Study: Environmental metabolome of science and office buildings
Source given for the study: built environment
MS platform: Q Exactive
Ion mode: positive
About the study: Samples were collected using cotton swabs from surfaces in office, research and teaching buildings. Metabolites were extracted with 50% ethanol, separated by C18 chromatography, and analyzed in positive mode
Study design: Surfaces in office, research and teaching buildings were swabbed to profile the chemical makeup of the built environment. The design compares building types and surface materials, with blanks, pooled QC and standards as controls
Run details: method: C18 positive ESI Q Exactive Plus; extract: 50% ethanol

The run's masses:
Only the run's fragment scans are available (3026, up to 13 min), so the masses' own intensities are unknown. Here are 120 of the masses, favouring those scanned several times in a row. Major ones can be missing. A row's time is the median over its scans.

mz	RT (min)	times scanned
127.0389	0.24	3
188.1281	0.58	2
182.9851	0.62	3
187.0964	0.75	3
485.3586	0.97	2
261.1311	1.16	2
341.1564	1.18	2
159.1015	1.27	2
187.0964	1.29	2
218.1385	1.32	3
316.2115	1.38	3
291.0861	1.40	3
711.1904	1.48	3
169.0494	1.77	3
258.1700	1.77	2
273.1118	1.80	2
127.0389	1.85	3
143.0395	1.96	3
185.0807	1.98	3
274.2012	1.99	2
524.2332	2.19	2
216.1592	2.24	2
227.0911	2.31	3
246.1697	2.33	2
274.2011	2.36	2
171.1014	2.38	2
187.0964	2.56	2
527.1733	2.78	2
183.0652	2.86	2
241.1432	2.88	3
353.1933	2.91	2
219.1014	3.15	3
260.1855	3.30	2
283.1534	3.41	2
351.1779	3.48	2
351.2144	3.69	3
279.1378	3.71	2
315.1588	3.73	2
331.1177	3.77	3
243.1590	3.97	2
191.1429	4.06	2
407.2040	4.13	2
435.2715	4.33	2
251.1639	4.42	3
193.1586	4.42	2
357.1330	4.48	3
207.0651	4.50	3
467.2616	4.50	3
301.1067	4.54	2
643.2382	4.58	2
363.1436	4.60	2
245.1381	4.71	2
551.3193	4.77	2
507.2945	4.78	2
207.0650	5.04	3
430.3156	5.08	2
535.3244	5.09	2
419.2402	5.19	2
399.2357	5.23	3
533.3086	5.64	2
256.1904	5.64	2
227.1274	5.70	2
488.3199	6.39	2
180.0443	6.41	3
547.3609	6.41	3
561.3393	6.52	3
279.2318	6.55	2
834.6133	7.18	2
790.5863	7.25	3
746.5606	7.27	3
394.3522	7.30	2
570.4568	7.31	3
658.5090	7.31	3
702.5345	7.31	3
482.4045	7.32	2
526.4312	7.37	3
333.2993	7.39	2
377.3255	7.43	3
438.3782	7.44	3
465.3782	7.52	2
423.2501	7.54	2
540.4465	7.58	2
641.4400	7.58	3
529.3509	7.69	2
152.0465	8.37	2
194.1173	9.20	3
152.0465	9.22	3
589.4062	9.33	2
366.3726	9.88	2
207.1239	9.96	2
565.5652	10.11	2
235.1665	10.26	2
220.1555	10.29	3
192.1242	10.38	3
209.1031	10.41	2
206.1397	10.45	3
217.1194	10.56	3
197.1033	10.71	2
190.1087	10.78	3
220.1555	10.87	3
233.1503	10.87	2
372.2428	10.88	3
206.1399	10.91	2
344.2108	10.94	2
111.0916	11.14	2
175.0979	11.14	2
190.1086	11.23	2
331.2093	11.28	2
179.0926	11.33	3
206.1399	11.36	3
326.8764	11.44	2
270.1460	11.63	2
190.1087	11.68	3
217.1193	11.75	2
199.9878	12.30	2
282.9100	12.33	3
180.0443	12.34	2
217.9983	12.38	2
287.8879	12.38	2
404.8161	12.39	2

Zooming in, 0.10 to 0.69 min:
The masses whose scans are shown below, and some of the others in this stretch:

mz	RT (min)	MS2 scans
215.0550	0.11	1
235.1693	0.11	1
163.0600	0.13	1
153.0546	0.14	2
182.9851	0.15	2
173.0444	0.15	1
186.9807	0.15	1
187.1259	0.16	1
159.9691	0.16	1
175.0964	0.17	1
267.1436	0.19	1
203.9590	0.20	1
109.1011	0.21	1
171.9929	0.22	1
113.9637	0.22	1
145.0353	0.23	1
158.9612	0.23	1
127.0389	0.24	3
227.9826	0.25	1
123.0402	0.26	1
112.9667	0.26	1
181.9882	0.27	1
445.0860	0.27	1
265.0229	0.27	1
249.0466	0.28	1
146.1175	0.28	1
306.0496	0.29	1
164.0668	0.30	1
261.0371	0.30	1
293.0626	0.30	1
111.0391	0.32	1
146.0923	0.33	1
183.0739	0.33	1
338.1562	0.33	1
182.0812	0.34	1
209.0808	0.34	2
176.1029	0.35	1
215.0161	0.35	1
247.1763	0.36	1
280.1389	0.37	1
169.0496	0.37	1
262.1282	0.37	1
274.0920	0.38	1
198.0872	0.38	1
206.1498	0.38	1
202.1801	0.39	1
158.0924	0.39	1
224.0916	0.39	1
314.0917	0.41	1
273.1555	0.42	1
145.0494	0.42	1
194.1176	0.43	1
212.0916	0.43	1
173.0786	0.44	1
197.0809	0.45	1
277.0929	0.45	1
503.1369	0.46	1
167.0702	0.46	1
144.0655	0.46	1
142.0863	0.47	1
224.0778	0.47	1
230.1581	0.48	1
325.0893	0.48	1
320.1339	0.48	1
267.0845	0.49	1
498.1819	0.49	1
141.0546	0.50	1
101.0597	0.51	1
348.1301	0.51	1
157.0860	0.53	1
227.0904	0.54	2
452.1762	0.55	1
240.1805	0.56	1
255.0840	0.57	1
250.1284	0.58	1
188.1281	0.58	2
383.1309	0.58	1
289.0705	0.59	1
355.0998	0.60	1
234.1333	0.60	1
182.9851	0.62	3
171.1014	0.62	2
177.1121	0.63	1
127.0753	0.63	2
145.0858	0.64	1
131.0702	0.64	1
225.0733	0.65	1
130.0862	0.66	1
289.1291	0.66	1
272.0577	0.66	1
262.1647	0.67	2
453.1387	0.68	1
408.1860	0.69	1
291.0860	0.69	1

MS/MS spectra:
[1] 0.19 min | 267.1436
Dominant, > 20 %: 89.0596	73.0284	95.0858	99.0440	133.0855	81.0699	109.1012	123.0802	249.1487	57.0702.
Likely formula C11H22O7 ([M+H]+, ion C11H23O7+). A better scan would help confirm this.
Assigned peaks: 133.0855 C6H13O3+ loss of C5H10O4; 109.1012 C8H13+; 99.0440 C5H7O2+; 95.0858 C7H11+; 89.0596 C4H9O2+ loss of C7H14O5; 81.0699 C6H9+; 73.0284 C3H5O2+ loss of C8H18O5; 57.0702 C4H9+
Possible structures for C11H22O7 [M+H]+ (probability): O=COCCOCCOCCOCCOCCO (in silico): 0.15; not listed: 0.85

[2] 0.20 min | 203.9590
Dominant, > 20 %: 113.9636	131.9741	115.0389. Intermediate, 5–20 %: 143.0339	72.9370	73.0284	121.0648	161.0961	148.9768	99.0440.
Likely iron adduct ion: FeC4H6NO5+.

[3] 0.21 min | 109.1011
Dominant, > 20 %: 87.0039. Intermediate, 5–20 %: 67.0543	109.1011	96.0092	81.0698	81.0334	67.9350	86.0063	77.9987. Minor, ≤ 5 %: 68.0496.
Ion formula C8H13+; adduct and structure open. A better scan would help confirm this. Some main peaks are unassigned, so the spectrum may be mixed.

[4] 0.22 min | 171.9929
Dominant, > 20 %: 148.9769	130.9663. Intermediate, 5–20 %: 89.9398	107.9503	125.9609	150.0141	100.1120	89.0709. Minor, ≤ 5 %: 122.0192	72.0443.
Reads as inorganic or metal-containing ion.

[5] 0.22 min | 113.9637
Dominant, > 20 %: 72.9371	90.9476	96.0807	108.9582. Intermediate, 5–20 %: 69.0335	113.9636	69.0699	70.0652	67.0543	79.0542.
Likely iron adduct ion: FeC2H4NO+. A better scan would help confirm this.

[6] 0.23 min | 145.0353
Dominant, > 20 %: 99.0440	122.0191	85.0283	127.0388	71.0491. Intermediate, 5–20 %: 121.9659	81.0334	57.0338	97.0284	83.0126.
Fragments with one fitting formula: 99.0440 C5H7O2+, 97.0284 C5H5O2+, 85.0283 C4H5O2+, 83.0126 C4H3O2+, 81.0334 C5H5O+, 71.0491 C4H7O+.

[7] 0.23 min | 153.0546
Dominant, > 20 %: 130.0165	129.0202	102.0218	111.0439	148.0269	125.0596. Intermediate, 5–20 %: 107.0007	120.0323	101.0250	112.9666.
Best ion formula, uncertain: C8H9O3+. Some main peaks are unassigned, so the spectrum may be mixed.

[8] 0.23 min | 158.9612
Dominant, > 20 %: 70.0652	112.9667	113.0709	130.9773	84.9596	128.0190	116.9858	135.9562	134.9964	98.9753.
Reads as inorganic or metal-containing ion.

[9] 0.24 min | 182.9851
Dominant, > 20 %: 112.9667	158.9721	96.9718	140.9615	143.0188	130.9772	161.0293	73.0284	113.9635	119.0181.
Reads as inorganic or metal-containing ion.

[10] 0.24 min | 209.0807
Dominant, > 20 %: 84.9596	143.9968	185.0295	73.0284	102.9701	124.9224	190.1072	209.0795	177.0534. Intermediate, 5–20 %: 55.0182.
Best ion formula, uncertain: C11H13O4+. Some main peaks are unassigned, so the spectrum may be mixed.

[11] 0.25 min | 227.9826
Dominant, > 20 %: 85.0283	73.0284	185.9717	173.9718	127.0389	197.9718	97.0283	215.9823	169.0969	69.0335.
Reads as inorganic or metal-containing ion. A better scan would help confirm this.

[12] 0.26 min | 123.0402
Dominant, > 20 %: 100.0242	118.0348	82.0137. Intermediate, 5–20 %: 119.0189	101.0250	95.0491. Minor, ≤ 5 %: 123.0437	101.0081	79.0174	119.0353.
Likely magnesium adduct ion: MgC4H7N2O+.

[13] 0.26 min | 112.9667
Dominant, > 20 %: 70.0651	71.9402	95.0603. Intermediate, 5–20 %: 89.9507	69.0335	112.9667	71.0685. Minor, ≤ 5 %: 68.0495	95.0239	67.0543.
Not annotated.

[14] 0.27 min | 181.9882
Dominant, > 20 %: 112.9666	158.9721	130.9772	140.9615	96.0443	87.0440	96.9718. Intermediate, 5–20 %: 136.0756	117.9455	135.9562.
Reads as inorganic or metal-containing ion. A better scan would help confirm this.

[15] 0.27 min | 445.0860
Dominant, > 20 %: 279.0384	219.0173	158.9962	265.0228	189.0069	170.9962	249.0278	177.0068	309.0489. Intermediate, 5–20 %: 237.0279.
Mass differences fit C6H12O6 to 265.0228.

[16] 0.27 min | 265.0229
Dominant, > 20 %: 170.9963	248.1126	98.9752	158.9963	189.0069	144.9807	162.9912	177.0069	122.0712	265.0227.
Likely calcium adduct ion: CaC7H13O8+.

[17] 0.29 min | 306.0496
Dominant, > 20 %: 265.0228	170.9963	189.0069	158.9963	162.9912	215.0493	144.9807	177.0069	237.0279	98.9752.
Reads as metal adduct ion.

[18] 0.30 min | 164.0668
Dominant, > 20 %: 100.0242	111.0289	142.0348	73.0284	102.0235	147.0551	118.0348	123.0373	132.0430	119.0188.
Fragments with one fitting formula: 73.0284 C3H5O2+.

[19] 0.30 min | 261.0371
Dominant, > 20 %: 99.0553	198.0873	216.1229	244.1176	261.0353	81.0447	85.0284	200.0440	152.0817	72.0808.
Fragments with one fitting formula: 152.0817 C7H10N3O+, 99.0553 C4H7N2O+, 85.0284 C4H5O2+, 81.0447 C4H5N2+.

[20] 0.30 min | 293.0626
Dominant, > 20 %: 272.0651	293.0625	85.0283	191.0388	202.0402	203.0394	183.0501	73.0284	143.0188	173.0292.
Fragments with one fitting formula: 85.0283 C4H5O2+, 73.0284 C3H5O2+.

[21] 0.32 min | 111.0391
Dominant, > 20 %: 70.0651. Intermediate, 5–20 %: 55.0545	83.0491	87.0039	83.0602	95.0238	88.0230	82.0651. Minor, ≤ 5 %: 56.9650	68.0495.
No annotation.

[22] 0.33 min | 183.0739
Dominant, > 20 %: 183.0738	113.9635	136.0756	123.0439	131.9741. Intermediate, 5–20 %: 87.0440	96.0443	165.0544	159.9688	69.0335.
Ion formula C6H12N2NaO3+; adduct and structure open. Another ion of the same compound would help confirm this.

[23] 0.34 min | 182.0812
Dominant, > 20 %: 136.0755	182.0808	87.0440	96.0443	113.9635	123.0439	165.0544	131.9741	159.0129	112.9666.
Tentatively Tyrosine, NC(Cc1ccc(O)cc1)C(=O)O (C9H11NO3, [M+H]+).
Assigned peaks: 182.0808 precursor; 165.0544 C9H9O3+ loss of NH3; 136.0755 C8H10NO+ loss of CH2O2; 123.0439 C7H7O2+ loss of C2H5NO; 96.0443 C5H6NO+ loss of C4H6O2; 87.0440 C4H7O2+ loss of C5H5NO
Possible structures for C9H11NO3 [M+H]+ (probability): Tyrosine, NC(Cc1ccc(O)cc1)C(=O)O: 0.66; not listed: 0.34

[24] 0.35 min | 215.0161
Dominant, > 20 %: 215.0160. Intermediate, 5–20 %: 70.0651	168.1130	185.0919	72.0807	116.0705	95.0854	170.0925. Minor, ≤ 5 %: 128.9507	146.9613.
Unassigned.

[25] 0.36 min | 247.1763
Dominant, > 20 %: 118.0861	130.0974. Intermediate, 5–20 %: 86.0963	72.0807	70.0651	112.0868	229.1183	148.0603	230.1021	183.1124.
Best ion formula, uncertain: C10H23N4O3+. Another ion of the same compound would help confirm this.
Assigned peaks: 183.1124 C9H15N2O2+; 130.0974 C5H12N3O+ loss of C5H11NO2; 118.0861 C5H12NO2+ loss of C5H11N3O; 112.0868 C5H10N3+ loss of C5H13NO3; 86.0963 C5H12N+ loss of C5H11N3O3; 72.0807 C4H10N+ loss of C6H13N3O3; 70.0651 C4H8N+ loss of C6H15N3O3

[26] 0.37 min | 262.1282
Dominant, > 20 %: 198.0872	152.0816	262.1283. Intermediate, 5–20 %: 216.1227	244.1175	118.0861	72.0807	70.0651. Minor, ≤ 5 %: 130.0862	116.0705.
Best ion formula, uncertain: C11H20NO6+.

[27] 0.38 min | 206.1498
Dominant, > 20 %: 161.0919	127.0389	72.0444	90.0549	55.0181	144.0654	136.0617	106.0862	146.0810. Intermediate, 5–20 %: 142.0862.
Best ion formula, uncertain: C8H20N3O3+.
Assigned peaks: 161.0919 C6H13N2O3+ loss of C2H7N; 146.0810 C6H12NO3+ loss of C2H8N2; 142.0862 C7H12NO2+; 106.0862 C4H12NO2+ loss of C4H8N2O; 90.0549 C3H8NO2+ loss of C5H12N2O; 72.0444 C3H6NO+ loss of C5H14N2O2; 55.0181 C3H3O+

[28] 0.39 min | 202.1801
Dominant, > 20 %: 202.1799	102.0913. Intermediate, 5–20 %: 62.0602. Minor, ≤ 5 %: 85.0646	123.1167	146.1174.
[M+H]+ of C11H23NO2, probably 4-Hydroxy-1-(2-hydroxyethyl)-2,2,6,6-tetramethylpiperidine, CC1(C)CC(O)CC(C)(C)N1CCO. Class: Piperidines.
Assigned peaks: 202.1799 precursor; 146.1174 C7H16NO2+ loss of C4H8; 123.1167 C9H15+; 102.0913 C5H12NO+ loss of C6H12O; 85.0646 C5H9O+ loss of C6H15NO; 62.0602 C2H8NO+ loss of C9H16O
Possible structures for C11H23NO2 [M+H]+ (probability): 4-Hydroxy-1-(2-hydroxyethyl)-2,2,6,6-tetramethylpiperidine, CC1(C)CC(O)CC(C)(C)N1CCO: 0.78; 1-(2-hydroxyethyl)-2,2,5,6-tetramethylpiperidin-4-ol, CC1C(O)CC(C)(C)N(CCO)C1C: 0.04; 1-(2-hydroxyethyl)-2,2,5,5-tetramethylpiperidin-4-ol, CC1(C)CN(CCO)C(C)(C)CC1O: 0.04; not listed: 0.14

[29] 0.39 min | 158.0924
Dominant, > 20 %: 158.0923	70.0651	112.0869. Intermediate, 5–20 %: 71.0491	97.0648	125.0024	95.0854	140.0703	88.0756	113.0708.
Likely formula C6H11N3O2 ([M+H]+, ion C6H12N3O2+).
Assigned peaks: 158.0923 precursor; 113.0708 C5H9N2O+ loss of CH3NO; 112.0869 C5H10N3+ loss of CH2O2; 88.0756 C4H10NO+ loss of C2H2N2O; 71.0491 C4H7O+ loss of C2H5N3O; 70.0651 C4H8N+ loss of C2H4N2O2

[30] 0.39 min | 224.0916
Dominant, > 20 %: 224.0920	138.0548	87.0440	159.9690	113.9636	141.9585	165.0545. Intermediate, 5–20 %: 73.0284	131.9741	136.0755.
Likely formula C11H13NO4 ([M+H]+, ion C11H14NO4+).
Assigned peaks: 224.0920 precursor; 165.0545 C9H9O3+ loss of C2H5NO; 138.0548 C7H8NO2+ loss of C4H6O2; 136.0755 C8H10NO+ loss of C3H4O3; 87.0440 C4H7O2+ loss of C7H7NO2; 73.0284 C3H5O2+ loss of C8H9NO2

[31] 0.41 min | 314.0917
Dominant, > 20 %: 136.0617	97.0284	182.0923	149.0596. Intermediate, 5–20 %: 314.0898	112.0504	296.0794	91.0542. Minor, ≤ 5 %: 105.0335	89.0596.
Tentatively 5'-Deoxy-5'-(methylsulfinyl)adenosine, C[S+]([O-])CC1OC(n2cnc3c(N)ncnc32)C(O)C1O (C11H15N5O4S, [M+H]+). Class: 5'-deoxyribonucleosides.
Assigned peaks: 314.0898 precursor; 182.0923 C8H12N3O2+ loss of C3H4N2O2S; 136.0617 C5H6N5+ loss of C6H10O4S; 112.0504 C4H6N3O+; 105.0335 C7H5O+; 97.0284 C5H5O2+; 91.0542 C7H7+; 89.0596 C4H9O2+
Possible structures for C11H15N5O4S [M+H]+ (probability): 5'-Deoxy-5'-(methylsulfinyl)adenosine, C[S+]([O-])CC1OC(n2cnc3c(N)ncnc32)C(O)C1O: 0.68; not listed: 0.32

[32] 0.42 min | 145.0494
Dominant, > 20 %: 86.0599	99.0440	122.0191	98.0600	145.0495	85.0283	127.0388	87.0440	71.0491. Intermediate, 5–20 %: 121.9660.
Mass differences fit H2O to 127.0388, CH2O2 to 99.0440, C2H4O2 to 85.0283, C2H2O3 to 71.0491. Fragments with one fitting formula: 127.0388 C6H7O3+, 99.0440 C5H7O2+, 87.0440 C4H7O2+, 85.0283 C4H5O2+, 71.0491 C4H7O+.

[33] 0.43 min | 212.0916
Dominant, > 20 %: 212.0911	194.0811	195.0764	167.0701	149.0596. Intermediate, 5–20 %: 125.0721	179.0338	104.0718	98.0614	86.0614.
Ion formula C10H14NO4+; adduct and structure open. A better scan would help confirm this.

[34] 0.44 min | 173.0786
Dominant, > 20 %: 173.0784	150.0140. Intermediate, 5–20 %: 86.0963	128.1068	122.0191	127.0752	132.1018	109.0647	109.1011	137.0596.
Unassigned.

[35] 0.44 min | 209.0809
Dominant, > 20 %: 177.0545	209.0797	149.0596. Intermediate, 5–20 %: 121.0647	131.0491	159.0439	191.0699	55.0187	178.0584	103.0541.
Ion formula C11H13O4+; adduct and structure open.
Assigned peaks: 209.0797 precursor; 191.0699 C11H11O3+ loss of H2O; 177.0545 C10H9O3+ loss of CH4O; 159.0439 C10H7O2+; 149.0596 C9H9O2+ loss of C2H4O2; 131.0491 C9H7O+ loss of C2H6O3; 121.0647 C8H9O+ loss of C3H4O3; 103.0541 C8H7+ loss of C3H6O4; 55.0187 C3H3O+ loss of C8H10O3

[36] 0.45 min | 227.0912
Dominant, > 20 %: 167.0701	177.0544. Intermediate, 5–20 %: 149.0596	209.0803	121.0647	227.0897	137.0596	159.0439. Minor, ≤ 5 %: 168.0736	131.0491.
Likely formula C11H14O5 ([M+H]+, ion C11H15O5+).
Assigned peaks: 227.0897 precursor; 209.0803 C11H13O4+ loss of H2O; 177.0544 C10H9O3+; 167.0701 C9H11O3+ loss of C2H4O2; 159.0439 C10H7O2+; 149.0596 C9H9O2+ loss of C2H6O3; 137.0596 C8H9O2+ loss of C3H6O3; 121.0647 C8H9O+ loss of C3H6O4

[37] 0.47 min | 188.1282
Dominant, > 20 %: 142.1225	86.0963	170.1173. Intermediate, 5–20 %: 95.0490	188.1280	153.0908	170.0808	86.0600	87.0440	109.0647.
Likely formula C9H17NO3 ([M+H]+, ion C9H18NO3+).
Assigned peaks: 188.1280 precursor; 170.1173 C9H16NO2+ loss of H2O; 153.0908 C9H13O2+ loss of H2O + NH3; 142.1225 C8H16NO+ loss of CH2O2; 109.0647 C7H9O+; 95.0490 C6H7O+; 87.0440 C4H7O2+ loss of C5H11NO; 86.0963 C5H12N+ loss of C4H6O3; 86.0600 C4H8NO+ loss of C5H10O2

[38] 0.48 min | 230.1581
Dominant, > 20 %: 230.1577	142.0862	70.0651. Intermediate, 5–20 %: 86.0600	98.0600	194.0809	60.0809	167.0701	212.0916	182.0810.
Fragments with one fitting formula: 98.0600 C5H8NO+, 86.0600 C4H8NO+, 70.0651 C4H8N+, 60.0809 C3H10N+. Often a marker: 70.0651 (proline immonium); isomers are possible.

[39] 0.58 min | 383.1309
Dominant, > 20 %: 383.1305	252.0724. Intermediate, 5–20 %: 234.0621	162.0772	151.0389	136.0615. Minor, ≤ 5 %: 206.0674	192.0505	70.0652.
Best ion formula, uncertain: C14H19N6O7+.
Assigned peaks: 383.1305 precursor; 252.0724 C9H10N5O4+ loss of C5H9NO3; 234.0621 C9H8N5O3+ loss of C5H11NO4; 206.0674 C8H8N5O2+ loss of C6H11NO5; 162.0772 C7H8N5+; 151.0389 C8H7O3+; 136.0615 C5H6N5+

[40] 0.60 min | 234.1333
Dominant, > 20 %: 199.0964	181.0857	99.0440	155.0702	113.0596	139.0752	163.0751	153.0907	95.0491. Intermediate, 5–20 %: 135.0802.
Likely formula C10H16O5 ([M+NH4]+, ion C10H20NO5+).
Assigned peaks: 199.0964 C10H15O4+ loss of H2O + NH3; 181.0857 C10H13O3+ loss of 2 H2O + NH3; 163.0751 C10H11O2+; 155.0702 C8H11O3+; 153.0907 C9H13O2+; 139.0752 C8H11O2+; 135.0802 C9H11O+; 113.0596 C6H9O2+ loss of C4H11NO3; 99.0440 C5H7O2+ loss of C5H13NO3; 95.0491 C6H7O+

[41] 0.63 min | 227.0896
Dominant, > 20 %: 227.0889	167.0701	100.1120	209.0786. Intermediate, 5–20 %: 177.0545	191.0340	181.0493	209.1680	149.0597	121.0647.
Mass differences fit H2O to 209.0786. Fragments with one fitting formula: 121.0647 C8H9O+.

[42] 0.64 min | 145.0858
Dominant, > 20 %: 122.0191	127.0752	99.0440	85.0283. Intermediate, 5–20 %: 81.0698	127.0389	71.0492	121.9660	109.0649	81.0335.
Likely formula C7H12O3 ([M+H]+, ion C7H13O3+).
Assigned peaks: 127.0752 C7H11O2+ loss of H2O; 109.0649 C7H9O+ loss of 2 H2O; 99.0440 C5H7O2+ loss of C2H6O; 85.0283 C4H5O2+ loss of C3H8O; 81.0698 C6H9+ loss of CH2O2 + H2O; 81.0335 C5H5O+; 71.0492 C4H7O+ loss of C3H6O2

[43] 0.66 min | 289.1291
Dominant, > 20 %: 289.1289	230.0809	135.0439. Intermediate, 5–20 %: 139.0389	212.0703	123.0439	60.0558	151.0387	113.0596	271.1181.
Likely formula C14H16N4O3 ([M+H]+, ion C14H17N4O3+).
Assigned peaks: 289.1289 precursor; 271.1181 C14H15N4O2+ loss of H2O; 230.0809 C13H12NO3+ loss of CH5N3; 212.0703 C13H10NO2+ loss of CH7N3O; 151.0387 C8H7O3+ loss of C6H10N4; 139.0389 C7H7O3+ loss of C7H10N4; 135.0439 C8H7O2+ loss of C6H10N4O; 123.0439 C7H7O2+ loss of C7H10N4O; 113.0596 C6H9O2+ loss of C8H8N4O

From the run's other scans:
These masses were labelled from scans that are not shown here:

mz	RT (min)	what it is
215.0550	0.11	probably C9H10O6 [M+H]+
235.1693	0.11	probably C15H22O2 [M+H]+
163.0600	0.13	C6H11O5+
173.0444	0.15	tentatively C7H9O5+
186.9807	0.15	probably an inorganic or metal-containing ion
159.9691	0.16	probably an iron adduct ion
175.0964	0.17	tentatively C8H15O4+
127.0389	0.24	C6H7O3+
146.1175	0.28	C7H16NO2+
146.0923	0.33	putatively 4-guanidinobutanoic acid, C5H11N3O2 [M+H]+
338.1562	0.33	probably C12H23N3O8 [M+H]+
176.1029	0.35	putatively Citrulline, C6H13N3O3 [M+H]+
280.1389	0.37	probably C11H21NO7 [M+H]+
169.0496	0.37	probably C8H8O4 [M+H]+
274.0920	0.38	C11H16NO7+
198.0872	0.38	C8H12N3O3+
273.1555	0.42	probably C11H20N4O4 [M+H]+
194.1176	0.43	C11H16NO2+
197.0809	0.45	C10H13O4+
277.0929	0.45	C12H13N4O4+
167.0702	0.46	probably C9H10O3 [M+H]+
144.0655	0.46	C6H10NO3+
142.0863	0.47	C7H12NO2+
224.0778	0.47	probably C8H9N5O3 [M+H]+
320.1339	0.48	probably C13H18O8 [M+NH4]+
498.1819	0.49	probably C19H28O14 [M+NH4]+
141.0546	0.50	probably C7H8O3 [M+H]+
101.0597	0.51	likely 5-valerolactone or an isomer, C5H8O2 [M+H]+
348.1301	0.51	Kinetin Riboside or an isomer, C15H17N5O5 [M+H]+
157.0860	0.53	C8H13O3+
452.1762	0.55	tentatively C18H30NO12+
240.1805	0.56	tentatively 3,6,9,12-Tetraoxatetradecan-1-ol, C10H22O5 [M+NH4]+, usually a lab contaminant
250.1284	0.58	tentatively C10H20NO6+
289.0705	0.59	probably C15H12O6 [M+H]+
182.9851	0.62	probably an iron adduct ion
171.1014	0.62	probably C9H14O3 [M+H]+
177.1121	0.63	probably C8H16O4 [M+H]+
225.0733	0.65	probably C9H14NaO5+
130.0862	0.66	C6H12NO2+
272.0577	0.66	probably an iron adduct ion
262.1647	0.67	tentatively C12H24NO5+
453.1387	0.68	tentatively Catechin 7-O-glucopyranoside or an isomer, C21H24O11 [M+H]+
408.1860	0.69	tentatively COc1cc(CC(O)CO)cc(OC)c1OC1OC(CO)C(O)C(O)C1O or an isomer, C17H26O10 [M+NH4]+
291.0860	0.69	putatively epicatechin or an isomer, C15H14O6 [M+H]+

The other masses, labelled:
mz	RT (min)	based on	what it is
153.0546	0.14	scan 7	tentatively C8H9O3+ (the spectrum may be mixed)
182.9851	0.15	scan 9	probably an inorganic or metal-containing ion
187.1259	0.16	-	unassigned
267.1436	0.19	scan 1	probably C11H22O7 [M+H]+
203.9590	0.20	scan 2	probably an iron adduct ion
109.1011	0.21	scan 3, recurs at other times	probably C8H13+ (the spectrum may be mixed) (perhaps background, or a peak's tail)
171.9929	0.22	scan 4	probably an inorganic or metal-containing ion
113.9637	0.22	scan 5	probably an iron adduct ion
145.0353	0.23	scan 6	unassigned
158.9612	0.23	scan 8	probably an inorganic or metal-containing ion
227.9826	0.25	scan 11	probably an inorganic or metal-containing ion
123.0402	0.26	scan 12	probably a magnesium adduct ion
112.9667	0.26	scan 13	unassigned
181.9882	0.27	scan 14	probably an inorganic or metal-containing ion
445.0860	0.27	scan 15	unassigned
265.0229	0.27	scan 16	probably a calcium adduct ion
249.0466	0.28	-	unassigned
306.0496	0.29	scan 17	probably a metal adduct ion
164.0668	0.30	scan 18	unassigned
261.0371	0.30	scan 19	unassigned
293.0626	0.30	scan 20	unassigned
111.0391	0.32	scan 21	unassigned
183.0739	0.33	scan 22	probably C6H12N2NaO3+
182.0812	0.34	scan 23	tentatively Tyrosine, C9H11NO3 [M+H]+
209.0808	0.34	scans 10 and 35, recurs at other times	tentatively C11H13O4+ (the spectrum may be mixed) (perhaps background, or a peak's tail)
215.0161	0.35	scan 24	unassigned
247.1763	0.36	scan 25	tentatively C10H23N4O3+
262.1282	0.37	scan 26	tentatively C11H20NO6+
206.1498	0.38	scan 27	tentatively C8H20N3O3+
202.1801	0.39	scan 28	likely 4-Hydroxy-1-(2-hydroxyethyl)-2,2,6,6-tetramethylpiperidine, C11H23NO2 [M+H]+, usually a lab contaminant
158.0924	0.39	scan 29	probably C6H11N3O2 [M+H]+
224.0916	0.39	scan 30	probably C11H13NO4 [M+H]+
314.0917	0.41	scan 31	tentatively 5'-Deoxy-5'-(methylsulfinyl)adenosine, C11H15N5O4S [M+H]+
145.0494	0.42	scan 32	unassigned
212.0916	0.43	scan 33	probably C10H14NO4+
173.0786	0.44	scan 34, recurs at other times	unassigned (perhaps background, or a peak's tail)
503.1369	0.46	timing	probably [M+Na]+ of the molecule that gives 498.1819 (C19H28O14)
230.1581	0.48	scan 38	unassigned
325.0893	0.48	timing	probably [M+Na]+ of the molecule that gives 320.1339 (C13H18O8)
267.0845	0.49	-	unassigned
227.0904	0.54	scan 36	probably C11H14O5 [M+H]+
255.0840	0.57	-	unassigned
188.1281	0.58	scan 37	probably C9H17NO3 [M+H]+
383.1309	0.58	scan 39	tentatively C14H19N6O7+
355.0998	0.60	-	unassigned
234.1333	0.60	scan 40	probably C10H16O5 [M+NH4]+
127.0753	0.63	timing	probably [M+H-H2O]+ of the molecule that gives 145.0858 (C7H12O3)
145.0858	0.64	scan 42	probably C7H12O3 [M+H]+
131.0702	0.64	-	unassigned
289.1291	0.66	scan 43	probably C14H16N4O3 [M+H]+

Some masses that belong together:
- At 0.48 min, 2 masses probably come from one molecule, C13H18O8: 320.1339 [M+NH4]+ and 325.0893 [M+Na]+.
- At 0.49 min, 2 masses probably come from one molecule, C19H28O14: 498.1819 [M+NH4]+ and 503.1369 [M+Na]+.
- At 0.64 min, 2 masses probably come from one molecule, C7H12O3: 145.0858 [M+H]+ and 127.0753 [M+H-H2O]+.